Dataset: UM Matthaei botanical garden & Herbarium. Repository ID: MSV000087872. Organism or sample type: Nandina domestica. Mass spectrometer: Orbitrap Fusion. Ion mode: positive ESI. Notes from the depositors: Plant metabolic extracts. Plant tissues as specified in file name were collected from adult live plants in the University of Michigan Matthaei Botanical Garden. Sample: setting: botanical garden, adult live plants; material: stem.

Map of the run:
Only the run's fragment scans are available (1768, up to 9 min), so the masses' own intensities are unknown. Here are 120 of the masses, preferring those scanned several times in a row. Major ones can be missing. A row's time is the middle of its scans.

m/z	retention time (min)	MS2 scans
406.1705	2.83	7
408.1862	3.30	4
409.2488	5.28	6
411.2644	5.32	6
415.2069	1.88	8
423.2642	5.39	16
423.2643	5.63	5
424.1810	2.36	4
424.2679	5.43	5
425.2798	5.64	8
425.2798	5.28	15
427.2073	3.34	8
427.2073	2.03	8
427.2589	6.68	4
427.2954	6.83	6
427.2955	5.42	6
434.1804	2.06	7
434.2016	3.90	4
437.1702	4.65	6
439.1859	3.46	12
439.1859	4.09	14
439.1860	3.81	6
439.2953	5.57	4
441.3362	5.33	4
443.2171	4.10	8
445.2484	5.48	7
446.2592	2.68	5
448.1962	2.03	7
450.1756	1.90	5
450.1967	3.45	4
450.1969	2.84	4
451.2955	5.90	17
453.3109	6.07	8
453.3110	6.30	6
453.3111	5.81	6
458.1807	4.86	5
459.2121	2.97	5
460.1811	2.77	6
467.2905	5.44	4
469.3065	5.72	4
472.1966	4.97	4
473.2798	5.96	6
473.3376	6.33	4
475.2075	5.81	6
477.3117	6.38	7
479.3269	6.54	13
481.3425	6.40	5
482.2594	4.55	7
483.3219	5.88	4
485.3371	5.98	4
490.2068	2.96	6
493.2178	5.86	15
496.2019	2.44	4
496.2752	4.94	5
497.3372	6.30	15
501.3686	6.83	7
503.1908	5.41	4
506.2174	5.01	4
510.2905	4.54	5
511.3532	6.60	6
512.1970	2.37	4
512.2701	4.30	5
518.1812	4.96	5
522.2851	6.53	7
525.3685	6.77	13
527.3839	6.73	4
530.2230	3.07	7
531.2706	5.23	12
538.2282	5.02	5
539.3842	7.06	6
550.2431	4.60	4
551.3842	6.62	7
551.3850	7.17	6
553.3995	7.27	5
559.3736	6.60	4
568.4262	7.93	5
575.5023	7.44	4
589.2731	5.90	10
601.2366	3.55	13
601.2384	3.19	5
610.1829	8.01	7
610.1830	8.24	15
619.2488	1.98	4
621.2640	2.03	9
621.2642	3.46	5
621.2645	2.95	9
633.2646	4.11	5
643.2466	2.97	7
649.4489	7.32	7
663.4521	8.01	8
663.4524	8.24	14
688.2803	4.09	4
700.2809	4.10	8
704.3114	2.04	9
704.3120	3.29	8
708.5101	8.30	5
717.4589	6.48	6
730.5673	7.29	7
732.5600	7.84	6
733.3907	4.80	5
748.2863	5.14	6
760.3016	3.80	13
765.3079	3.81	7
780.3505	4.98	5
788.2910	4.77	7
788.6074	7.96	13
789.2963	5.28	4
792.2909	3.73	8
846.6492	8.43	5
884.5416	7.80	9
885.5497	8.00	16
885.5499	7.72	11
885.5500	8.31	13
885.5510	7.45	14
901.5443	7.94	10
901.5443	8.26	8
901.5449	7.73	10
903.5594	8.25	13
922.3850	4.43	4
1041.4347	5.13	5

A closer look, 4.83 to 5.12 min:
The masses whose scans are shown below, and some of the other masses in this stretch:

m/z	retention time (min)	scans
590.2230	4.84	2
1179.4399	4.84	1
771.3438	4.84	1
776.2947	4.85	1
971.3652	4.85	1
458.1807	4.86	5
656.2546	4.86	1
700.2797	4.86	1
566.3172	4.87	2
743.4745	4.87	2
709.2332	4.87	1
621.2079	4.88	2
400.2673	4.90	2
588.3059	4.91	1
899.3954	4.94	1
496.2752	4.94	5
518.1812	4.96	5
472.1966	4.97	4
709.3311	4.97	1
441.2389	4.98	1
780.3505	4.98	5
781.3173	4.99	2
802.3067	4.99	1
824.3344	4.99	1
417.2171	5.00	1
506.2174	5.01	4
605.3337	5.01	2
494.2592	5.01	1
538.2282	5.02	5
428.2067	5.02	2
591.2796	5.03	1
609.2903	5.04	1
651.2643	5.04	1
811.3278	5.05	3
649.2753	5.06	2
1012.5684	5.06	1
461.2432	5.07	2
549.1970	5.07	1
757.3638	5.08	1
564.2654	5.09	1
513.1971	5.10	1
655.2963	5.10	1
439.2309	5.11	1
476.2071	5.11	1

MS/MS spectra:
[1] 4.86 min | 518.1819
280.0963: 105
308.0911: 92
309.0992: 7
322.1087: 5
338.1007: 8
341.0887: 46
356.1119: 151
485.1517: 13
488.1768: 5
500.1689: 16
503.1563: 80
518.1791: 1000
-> Tentative formulas, best first: C29H28NO8+ 0.68. The first would be C29H27NO8 as [M+H]+. If C29H28NO8+: fragments: 500.1689 C29H26NO7+, 356.1119 C19H18NO6+, 308.0911 C18H14NO4+, 280.0963 C17H14NO3+.

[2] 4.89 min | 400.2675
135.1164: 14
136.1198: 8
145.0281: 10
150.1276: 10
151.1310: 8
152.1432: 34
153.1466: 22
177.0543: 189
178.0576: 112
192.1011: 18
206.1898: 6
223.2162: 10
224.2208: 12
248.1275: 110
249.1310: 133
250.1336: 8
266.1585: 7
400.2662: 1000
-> Small ions: 152.1432 C10H18N+, 150.1276 C10H16N+, 135.1164 C10H15+.

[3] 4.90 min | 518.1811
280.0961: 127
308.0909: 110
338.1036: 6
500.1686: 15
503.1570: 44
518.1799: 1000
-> The ion is best explained as C29H28NO8+.
Peaks:
  280.0961 C17H14NO3+
  308.0909 C18H14NO4+
  500.1686 C29H26NO7+ loss of H2O
  503.1570 C28H25NO8+•
  518.1799 C29H28NO8+ precursor

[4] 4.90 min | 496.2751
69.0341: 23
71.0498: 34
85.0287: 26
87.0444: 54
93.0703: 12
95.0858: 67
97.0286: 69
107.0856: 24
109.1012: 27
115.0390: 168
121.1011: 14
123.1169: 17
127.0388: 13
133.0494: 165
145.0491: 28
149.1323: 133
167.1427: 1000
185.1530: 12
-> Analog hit: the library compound | CC(O)C=CC1C(C)CC(OC2OC(COC3OCC(O)(CO)C3O)C(O)C(O)C2O)CC1(C)C | [M+NH4]+ | delta -28.0313 | -C2H4. So [M+NH4]+ of C22H38O11. The formula is firmer than the structure.
Peaks:
  69.0341 C4H5O+
  85.0287 C4H5O2+
  87.0444 C4H7O2+
  93.0703 C7H9+
  95.0858 C7H11+
  97.0286 C5H5O2+
  107.0856 C8H11+
  109.1012 C8H13+
  115.0390 C5H7O3+
  121.1011 C9H13+
  127.0388 C6H7O3+
  133.0494 C5H9O4+
  145.0491 C6H9O4+
  149.1323 C11H17+
  167.1427 C11H19O+
  185.1530 C11H21O2+

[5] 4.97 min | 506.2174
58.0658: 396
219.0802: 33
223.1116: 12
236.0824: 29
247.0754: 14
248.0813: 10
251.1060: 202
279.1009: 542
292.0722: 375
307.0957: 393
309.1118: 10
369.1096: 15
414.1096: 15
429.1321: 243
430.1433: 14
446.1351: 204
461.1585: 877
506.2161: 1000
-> Tentative composition C29H32NO7+. Another ion of the same compound would help confirm this.
Peaks:
  58.0658 C3H8N+
  251.1060 C17H15O2+
  279.1009 C18H15O3+
  292.0722 C18H12O4+•
  307.0957 C19H15O4+ loss of C10H17NO3
  429.1321 C26H21O6+
  446.1351 C26H22O7+•
  461.1585 C27H25O7+ loss of C2H7N
  506.2161 C29H32NO7+ precursor

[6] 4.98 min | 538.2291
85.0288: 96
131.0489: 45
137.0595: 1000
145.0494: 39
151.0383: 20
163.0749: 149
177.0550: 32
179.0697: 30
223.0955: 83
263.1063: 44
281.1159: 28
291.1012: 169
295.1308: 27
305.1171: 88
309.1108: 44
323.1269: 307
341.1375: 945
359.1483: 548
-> Tentatively Matairesinoside, COc1cc(CC2COC(=O)C2Cc2ccc(OC3OC(CO)C(O)C(O)C3O)c(OC)c2)ccc1O or a related isomer (C26H32O11, [M+NH4]+). Likely class: Lignan glycosides.
Peaks:
  85.0288 C4H5O2+
  131.0489 C9H7O+
  137.0595 C8H9O2+
  163.0749 C10H11O2+
  223.0955 C12H15O4+
  263.1063 C18H15O2+
  291.1012 C19H15O3+
  341.1375 C20H21O5+ loss of C6H15NO6
  359.1483 C20H23O6+ loss of C6H13NO5

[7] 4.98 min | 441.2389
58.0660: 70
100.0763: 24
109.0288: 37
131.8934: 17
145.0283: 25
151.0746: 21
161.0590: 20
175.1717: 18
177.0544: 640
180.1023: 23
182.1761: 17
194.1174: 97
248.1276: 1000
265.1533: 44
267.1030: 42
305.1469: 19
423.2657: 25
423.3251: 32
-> Tentative composition C25H33N2O5+. This scan alone may not settle the call.
Peaks:
  58.0660 C3H8N+
  194.1174 C11H16NO2+
  248.1276 C14H18NO3+ loss of C11H15NO2

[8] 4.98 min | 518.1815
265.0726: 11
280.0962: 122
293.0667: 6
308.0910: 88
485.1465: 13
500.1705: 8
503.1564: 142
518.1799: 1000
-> Tentative formulas, best first: C29H28NO8+ 0.82. The first would be C29H27NO8 as [M+H]+. If C29H28NO8+: assigned ions: 500.1705 C29H26NO7+, 308.0910 C18H14NO4+, 280.0962 C17H14NO3+.

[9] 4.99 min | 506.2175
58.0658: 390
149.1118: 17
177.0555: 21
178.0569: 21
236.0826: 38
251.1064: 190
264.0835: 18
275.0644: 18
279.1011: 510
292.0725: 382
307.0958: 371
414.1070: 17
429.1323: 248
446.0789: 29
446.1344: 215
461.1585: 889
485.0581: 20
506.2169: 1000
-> Tentative composition C29H32NO7+. Another ion of the same compound would help confirm this.
Peaks:
  58.0658 C3H8N+
  251.1064 C17H15O2+
  279.1011 C18H15O3+
  292.0725 C18H12O4+•
  307.0958 C19H15O4+ loss of C10H17NO3
  429.1323 C26H21O6+
  446.1344 C26H22O7+•
  461.1585 C27H25O7+ loss of C2H7N
  506.2169 C29H32NO7+ precursor

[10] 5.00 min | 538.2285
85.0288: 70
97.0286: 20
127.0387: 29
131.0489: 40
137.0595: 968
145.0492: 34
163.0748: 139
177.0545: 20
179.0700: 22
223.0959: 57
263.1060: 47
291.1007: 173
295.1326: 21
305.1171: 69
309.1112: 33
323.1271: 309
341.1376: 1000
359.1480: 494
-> Tentatively Matairesinoside, COc1cc(CC2COC(=O)C2Cc2ccc(OC3OC(CO)C(O)C(O)C3O)c(OC)c2)ccc1O or a related isomer (C26H32O11, [M+NH4]+). Likely class: Lignan glycosides.
Peaks:
  85.0288 C4H5O2+
  131.0489 C9H7O+
  137.0595 C8H9O2+
  163.0748 C10H11O2+
  223.0959 C12H15O4+
  263.1060 C18H15O2+
  291.1007 C19H15O3+
  341.1376 C20H21O5+ loss of C6H15NO6
  359.1480 C20H23O6+ loss of C6H13NO5

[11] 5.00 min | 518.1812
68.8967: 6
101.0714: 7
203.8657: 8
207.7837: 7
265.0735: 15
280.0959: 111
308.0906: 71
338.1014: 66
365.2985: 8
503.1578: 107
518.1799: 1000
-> Tentative formulas, best first: C29H28NO8+ 0.58. The first would be C29H27NO8 as [M+H]+. If C29H28NO8+: assigned ions: 338.1014 C19H16NO5+, 308.0906 C18H14NO4+, 280.0959 C17H14NO3+.

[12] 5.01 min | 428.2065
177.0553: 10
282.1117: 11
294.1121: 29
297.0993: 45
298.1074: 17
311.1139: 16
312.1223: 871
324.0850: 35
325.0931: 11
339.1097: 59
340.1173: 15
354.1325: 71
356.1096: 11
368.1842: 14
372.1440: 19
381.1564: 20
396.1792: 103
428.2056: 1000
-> The ion is C24H30NO6+.
Peaks:
  312.1223 C18H18NO4+ loss of C6H12O2
  354.1325 C20H20NO5+ loss of C4H10O
  396.1792 C23H26NO5+ loss of CH4O
  428.2056 C24H30NO6+ precursor

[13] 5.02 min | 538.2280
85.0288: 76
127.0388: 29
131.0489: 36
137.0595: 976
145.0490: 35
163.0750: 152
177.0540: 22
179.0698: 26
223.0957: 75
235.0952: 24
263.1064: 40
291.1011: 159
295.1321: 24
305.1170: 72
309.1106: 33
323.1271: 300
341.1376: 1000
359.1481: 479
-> Tentatively Matairesinoside, COc1cc(CC2COC(=O)C2Cc2ccc(OC3OC(CO)C(O)C(O)C3O)c(OC)c2)ccc1O or a related isomer (C26H32O11, [M+NH4]+). Likely class: Lignan glycosides.
Peaks:
  85.0288 C4H5O2+
  137.0595 C8H9O2+
  163.0750 C10H11O2+
  223.0957 C12H15O4+
  291.1011 C19H15O3+
  341.1376 C20H21O5+ loss of C6H15NO6
  359.1481 C20H23O6+ loss of C6H13NO5

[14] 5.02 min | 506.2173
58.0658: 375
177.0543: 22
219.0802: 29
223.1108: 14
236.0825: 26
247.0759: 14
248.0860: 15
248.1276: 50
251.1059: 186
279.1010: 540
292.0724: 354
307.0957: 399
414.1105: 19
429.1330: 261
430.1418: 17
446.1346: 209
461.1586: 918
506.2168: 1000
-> Tentative composition C29H32NO7+. Another ion of the same compound would help confirm this.
Peaks:
  58.0658 C3H8N+
  248.1276 C14H18NO3+
  251.1059 C17H15O2+
  279.1010 C18H15O3+
  292.0724 C18H12O4+•
  307.0957 C19H15O4+ loss of C10H17NO3
  429.1330 C26H21O6+
  446.1346 C26H22O7+•
  461.1586 C27H25O7+ loss of C2H7N
  506.2168 C29H32NO7+ precursor

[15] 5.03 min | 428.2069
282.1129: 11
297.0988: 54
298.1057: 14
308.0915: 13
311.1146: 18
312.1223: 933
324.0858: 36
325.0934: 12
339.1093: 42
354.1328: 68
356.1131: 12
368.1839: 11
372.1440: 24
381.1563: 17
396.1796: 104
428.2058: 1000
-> Likely formula C24H29NO6 ([M+H]+, ion C24H30NO6+).
Peaks:
  312.1223 C18H18NO4+ loss of C6H12O2
  354.1328 C20H20NO5+ loss of C4H10O
  396.1796 C23H26NO5+ loss of CH4O
  428.2058 C24H30NO6+ precursor

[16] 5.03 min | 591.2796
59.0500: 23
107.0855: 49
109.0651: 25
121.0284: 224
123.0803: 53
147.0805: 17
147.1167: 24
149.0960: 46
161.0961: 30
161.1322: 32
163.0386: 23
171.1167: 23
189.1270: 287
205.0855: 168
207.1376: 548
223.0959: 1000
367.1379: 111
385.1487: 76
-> Likely formula C31H42O11 ([M+H]+, ion C31H43O11+).
Peaks:
  107.0855 C8H11+
  121.0284 C7H5O2+
  123.0803 C8H11O+
  149.0960 C10H13O+
  189.1270 C13H17O+
  205.0855 C12H13O3+
  207.1376 C13H19O2+
  223.0959 C12H15O4+
  367.1379 C18H23O8+
  385.1487 C18H25O9+

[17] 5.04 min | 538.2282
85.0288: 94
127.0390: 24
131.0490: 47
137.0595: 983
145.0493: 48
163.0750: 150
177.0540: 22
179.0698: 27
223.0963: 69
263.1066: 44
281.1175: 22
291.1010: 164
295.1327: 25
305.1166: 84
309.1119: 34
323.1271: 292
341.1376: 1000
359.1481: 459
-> Tentatively Matairesinoside, COc1cc(CC2COC(=O)C2Cc2ccc(OC3OC(CO)C(O)C(O)C3O)c(OC)c2)ccc1O or a related isomer (C26H32O11, [M+NH4]+). Likely class: Lignan glycosides.
Peaks:
  85.0288 C4H5O2+
  131.0490 C9H7O+
  137.0595 C8H9O2+
  145.0493 C6H9O4+
  163.0750 C10H11O2+
  223.0963 C12H15O4+
  263.1066 C18H15O2+
  291.1010 C19H15O3+
  341.1376 C20H21O5+ loss of C6H15NO6
  359.1481 C20H23O6+ loss of C6H13NO5

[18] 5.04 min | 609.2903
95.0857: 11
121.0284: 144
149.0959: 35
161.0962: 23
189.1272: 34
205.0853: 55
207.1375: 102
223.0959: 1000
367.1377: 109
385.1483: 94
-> Tentative composition C31H45O12+.
Peaks:
  121.0284 C7H5O2+
  205.0853 C12H13O3+
  207.1375 C13H19O2+
  223.0959 C12H15O4+
  367.1377 C18H23O8+
  385.1483 C18H25O9+

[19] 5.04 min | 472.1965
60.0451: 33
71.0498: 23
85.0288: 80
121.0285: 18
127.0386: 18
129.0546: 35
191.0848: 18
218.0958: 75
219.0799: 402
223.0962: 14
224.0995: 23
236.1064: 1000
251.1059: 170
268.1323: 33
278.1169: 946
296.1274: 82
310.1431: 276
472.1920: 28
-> Precursor loses C6H10O5 to 310.1431. Tentative formulas, best first: C25H30NO8+ 0.87. If C25H30NO8+: fragment formulas: 310.1431 C19H20NO3+, 296.1274 C18H18NO3+, 278.1169 C18H16NO2+, 251.1059 C17H15O2+, 236.1064 C16H14NO+, 219.0799 C16H11O+, 218.0958 C16H12N+, 85.0288 C4H5O2+.

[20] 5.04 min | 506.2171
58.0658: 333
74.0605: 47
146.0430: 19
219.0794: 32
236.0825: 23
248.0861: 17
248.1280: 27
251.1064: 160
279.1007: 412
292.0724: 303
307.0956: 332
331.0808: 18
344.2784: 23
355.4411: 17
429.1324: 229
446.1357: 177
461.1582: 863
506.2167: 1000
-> Precursor loses C2H7N to 461.1582. Small ions: 74.0605 C3H8NO+.

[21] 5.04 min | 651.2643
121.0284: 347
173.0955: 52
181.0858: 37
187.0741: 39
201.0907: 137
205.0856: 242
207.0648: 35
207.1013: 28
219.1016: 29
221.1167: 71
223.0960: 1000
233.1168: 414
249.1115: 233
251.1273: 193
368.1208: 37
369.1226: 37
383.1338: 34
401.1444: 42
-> Tentative composition C32H43O14+.
Peaks:
  121.0284 C7H5O2+
  173.0955 C12H13O+
  201.0907 C13H13O2+
  205.0856 C12H13O3+
  221.1167 C13H17O3+
  223.0960 C12H15O4+
  233.1168 C14H17O3+
  249.1115 C14H17O4+
  251.1273 C14H19O4+
  401.1444 C18H25O10+

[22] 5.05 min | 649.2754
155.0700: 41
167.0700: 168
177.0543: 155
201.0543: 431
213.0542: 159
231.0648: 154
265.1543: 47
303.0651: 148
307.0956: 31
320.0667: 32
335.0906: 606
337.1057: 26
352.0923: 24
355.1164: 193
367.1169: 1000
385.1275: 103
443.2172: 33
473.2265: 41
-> Likely formula C35H40N2O10 ([M+H]+, ion C35H41N2O10+).
Peaks:
  155.0700 C8H11O3+
  167.0700 C9H11O3+
  201.0543 C12H9O3+
  213.0542 C13H9O3+
  231.0648 C13H11O4+
  265.1543 C14H21N2O3+
  303.0651 C19H11O4+
  335.0906 C20H15O5+
  355.1164 C20H19O6+
  367.1169 C21H19O6+
  385.1275 C21H21O7+
  473.2265 C25H33N2O7+ loss of C10H8O3
Chance of each structure for C35H40N2O10 [M+H]+:
  COc1cc(C=CC(=O)NCCCCNC(=O)C=Cc2cc(OC)c3c(c2)C(CO)C(c2cc(OC)c(O)c(OC)c2)O3)ccc1O (in silico): 10%
  none of these: 90%

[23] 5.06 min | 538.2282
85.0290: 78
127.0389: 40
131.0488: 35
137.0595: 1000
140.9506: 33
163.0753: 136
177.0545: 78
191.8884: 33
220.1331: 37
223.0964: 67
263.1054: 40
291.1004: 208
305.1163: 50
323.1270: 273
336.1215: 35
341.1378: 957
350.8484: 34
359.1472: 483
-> Tentatively Matairesinoside, COc1cc(CC2COC(=O)C2Cc2ccc(OC3OC(CO)C(O)C(O)C3O)c(OC)c2)ccc1O or a related isomer (C26H32O11, [M+NH4]+). Likely class: Lignan glycosides.
Peaks:
  85.0290 C4H5O2+
  137.0595 C8H9O2+
  163.0753 C10H11O2+
  223.0964 C12H15O4+
  291.1004 C19H15O3+
  341.1378 C20H21O5+ loss of C6H15NO6
  359.1472 C20H23O6+ loss of C6H13NO5

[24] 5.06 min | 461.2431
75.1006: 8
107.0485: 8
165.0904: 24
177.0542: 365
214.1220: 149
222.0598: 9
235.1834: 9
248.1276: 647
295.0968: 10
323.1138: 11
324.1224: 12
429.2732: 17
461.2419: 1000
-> Tentative composition C28H33N2O4+.
Peaks:
  214.1220 C14H16NO+
  248.1276 C14H18NO3+
  461.2419 C28H33N2O4+ precursor

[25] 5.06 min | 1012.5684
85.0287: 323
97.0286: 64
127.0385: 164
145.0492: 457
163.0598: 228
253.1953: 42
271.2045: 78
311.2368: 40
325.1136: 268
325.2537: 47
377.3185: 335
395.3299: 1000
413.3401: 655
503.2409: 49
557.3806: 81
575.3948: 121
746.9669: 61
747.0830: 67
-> Likely formula C48H82O21 ([M+NH4]+, ion C48H86NO21+).
Peaks:
  85.0287 C4H5O2+
  97.0286 C5H5O2+
  127.0385 C6H7O3+
  145.0492 C6H9O4+
  163.0598 C6H11O5+
  253.1953 C19H25+
  271.2045 C19H27O+
  325.1136 C12H21O10+
  377.3185 C28H41+
  395.3299 C28H43O+
  413.3401 C28H45O2+
  503.2409 C31H35O6+
  575.3948 C34H55O7+
Chance of each structure for C48H82O21 [M+NH4]+:
  CC(C)(C=CCC(C)(OC1OC(CO)C(O)C(O)C1O)C1CCC2(C)C1C(O)CC1C3(C)CC(O)C(OC4OC(CO)C(O)C(O)C4OC4OC(CO)C(O)C(O)C4O)C(C)(C)C3CCC12C)OO: 12%
  none of these: 88%

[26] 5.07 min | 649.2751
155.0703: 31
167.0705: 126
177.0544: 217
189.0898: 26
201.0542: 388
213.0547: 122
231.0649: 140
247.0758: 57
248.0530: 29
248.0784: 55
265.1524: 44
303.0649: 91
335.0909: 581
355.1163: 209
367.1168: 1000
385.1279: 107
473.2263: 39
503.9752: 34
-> Likely formula C35H40N2O10 ([M+H]+, ion C35H41N2O10+).
Peaks:
  167.0705 C9H11O3+
  201.0542 C12H9O3+
  213.0547 C13H9O3+
  231.0649 C13H11O4+
  247.0758 C17H11O2+
  303.0649 C19H11O4+
  335.0909 C20H15O5+
  355.1163 C20H19O6+
  367.1168 C21H19O6+
  385.1279 C21H21O7+
Chance of each structure for C35H40N2O10 [M+H]+:
  COc1cc(C=CC(=O)NCCCCNC(=O)C=Cc2cc(OC)c3c(c2)C(CO)C(c2cc(OC)c(O)c(OC)c2)O3)ccc1O (in silico): 10%
  none of these: 90%

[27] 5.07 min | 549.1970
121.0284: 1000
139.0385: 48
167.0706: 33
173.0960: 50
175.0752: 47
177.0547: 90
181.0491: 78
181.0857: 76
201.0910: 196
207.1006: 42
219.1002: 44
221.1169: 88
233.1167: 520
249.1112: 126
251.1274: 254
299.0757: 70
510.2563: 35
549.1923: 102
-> Tentative composition C27H33O12+.
Peaks:
  121.0284 C7H5O2+
  139.0385 C7H7O3+
  173.0960 C12H13O+
  175.0752 C11H11O2+
  181.0491 C9H9O4+
  181.0857 C10H13O3+
  201.0910 C13H13O2+
  207.1006 C12H15O3+
  221.1169 C13H17O3+
  233.1167 C14H17O3+
  249.1112 C14H17O4+
  251.1274 C14H19O4+
  299.0757 C13H15O8+
  549.1923 C27H33O12+ precursor

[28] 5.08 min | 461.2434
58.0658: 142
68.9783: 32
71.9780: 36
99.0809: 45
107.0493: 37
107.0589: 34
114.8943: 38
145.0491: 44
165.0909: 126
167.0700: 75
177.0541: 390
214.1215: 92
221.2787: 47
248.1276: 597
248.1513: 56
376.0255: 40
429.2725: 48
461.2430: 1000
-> Tentative composition C28H33N2O4+.
Peaks:
  58.0658 C3H8N+
  99.0809 C6H11O+
  107.0493 C7H7O+
  145.0491 C6H9O4+
  165.0909 C10H13O2+
  167.0700 C9H11O3+
  214.1215 C14H16NO+
  248.1276 C14H18NO3+
  461.2430 C28H33N2O4+ precursor

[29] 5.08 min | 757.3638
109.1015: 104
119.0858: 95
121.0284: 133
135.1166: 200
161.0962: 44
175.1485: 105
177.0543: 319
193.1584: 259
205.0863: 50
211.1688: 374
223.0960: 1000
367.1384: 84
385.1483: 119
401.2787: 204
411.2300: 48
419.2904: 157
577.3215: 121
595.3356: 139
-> Tentative composition C35H58NaO16+. This scan alone may not settle the call.
Peaks:
  109.1015 C8H13+
  119.0858 C9H11+
  121.0284 C7H5O2+
  135.1166 C10H15+
  161.0962 C11H13O+
  175.1485 C13H19+
  193.1584 C13H21O+
  205.0863 C12H13O3+
  211.1688 C13H23O2+
  223.0960 C12H15O4+
  367.1384 C18H23O8+
  385.1483 C18H25O9+
  419.2904 C27H40NaO2+
  577.3215 C28H49O12+ loss of C7H9NaO4

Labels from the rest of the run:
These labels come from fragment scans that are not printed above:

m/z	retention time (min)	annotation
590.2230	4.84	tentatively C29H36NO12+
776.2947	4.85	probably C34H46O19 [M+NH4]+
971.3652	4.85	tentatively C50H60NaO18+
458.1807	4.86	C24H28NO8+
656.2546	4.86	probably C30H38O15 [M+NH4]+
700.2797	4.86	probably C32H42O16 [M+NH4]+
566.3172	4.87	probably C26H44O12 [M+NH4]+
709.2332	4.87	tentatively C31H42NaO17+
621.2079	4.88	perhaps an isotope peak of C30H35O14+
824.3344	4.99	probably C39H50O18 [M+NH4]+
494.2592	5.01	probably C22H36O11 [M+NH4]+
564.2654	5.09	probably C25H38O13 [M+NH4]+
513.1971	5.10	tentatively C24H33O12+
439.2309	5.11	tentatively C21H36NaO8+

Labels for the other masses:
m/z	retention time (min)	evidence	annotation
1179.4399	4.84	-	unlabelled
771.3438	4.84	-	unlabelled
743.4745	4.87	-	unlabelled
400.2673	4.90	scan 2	unlabelled
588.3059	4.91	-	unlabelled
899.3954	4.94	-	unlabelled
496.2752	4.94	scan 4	probably C22H38O11 [M+NH4]+
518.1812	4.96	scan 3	C29H28NO8+
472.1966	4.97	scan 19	unlabelled
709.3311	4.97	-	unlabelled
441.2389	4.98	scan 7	tentatively C25H33N2O5+
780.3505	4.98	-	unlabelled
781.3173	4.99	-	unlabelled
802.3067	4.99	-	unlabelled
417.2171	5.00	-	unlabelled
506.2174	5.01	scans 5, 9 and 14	tentatively C29H32NO7+
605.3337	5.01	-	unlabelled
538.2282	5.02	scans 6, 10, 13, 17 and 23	tentatively Matairesinoside or an isomer, C26H32O11 [M+NH4]+
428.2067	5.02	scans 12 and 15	probably C24H29NO6 [M+H]+
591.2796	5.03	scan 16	probably C31H42O11 [M+H]+
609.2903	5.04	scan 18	tentatively C31H45O12+
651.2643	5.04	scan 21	tentatively C32H43O14+
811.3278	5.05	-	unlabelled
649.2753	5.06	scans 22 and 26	probably C35H40N2O10 [M+H]+
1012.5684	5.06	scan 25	probably C48H82O21 [M+NH4]+
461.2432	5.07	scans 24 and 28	tentatively C28H33N2O4+
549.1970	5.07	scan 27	tentatively C27H33O12+
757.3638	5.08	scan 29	tentatively C35H58NaO16+
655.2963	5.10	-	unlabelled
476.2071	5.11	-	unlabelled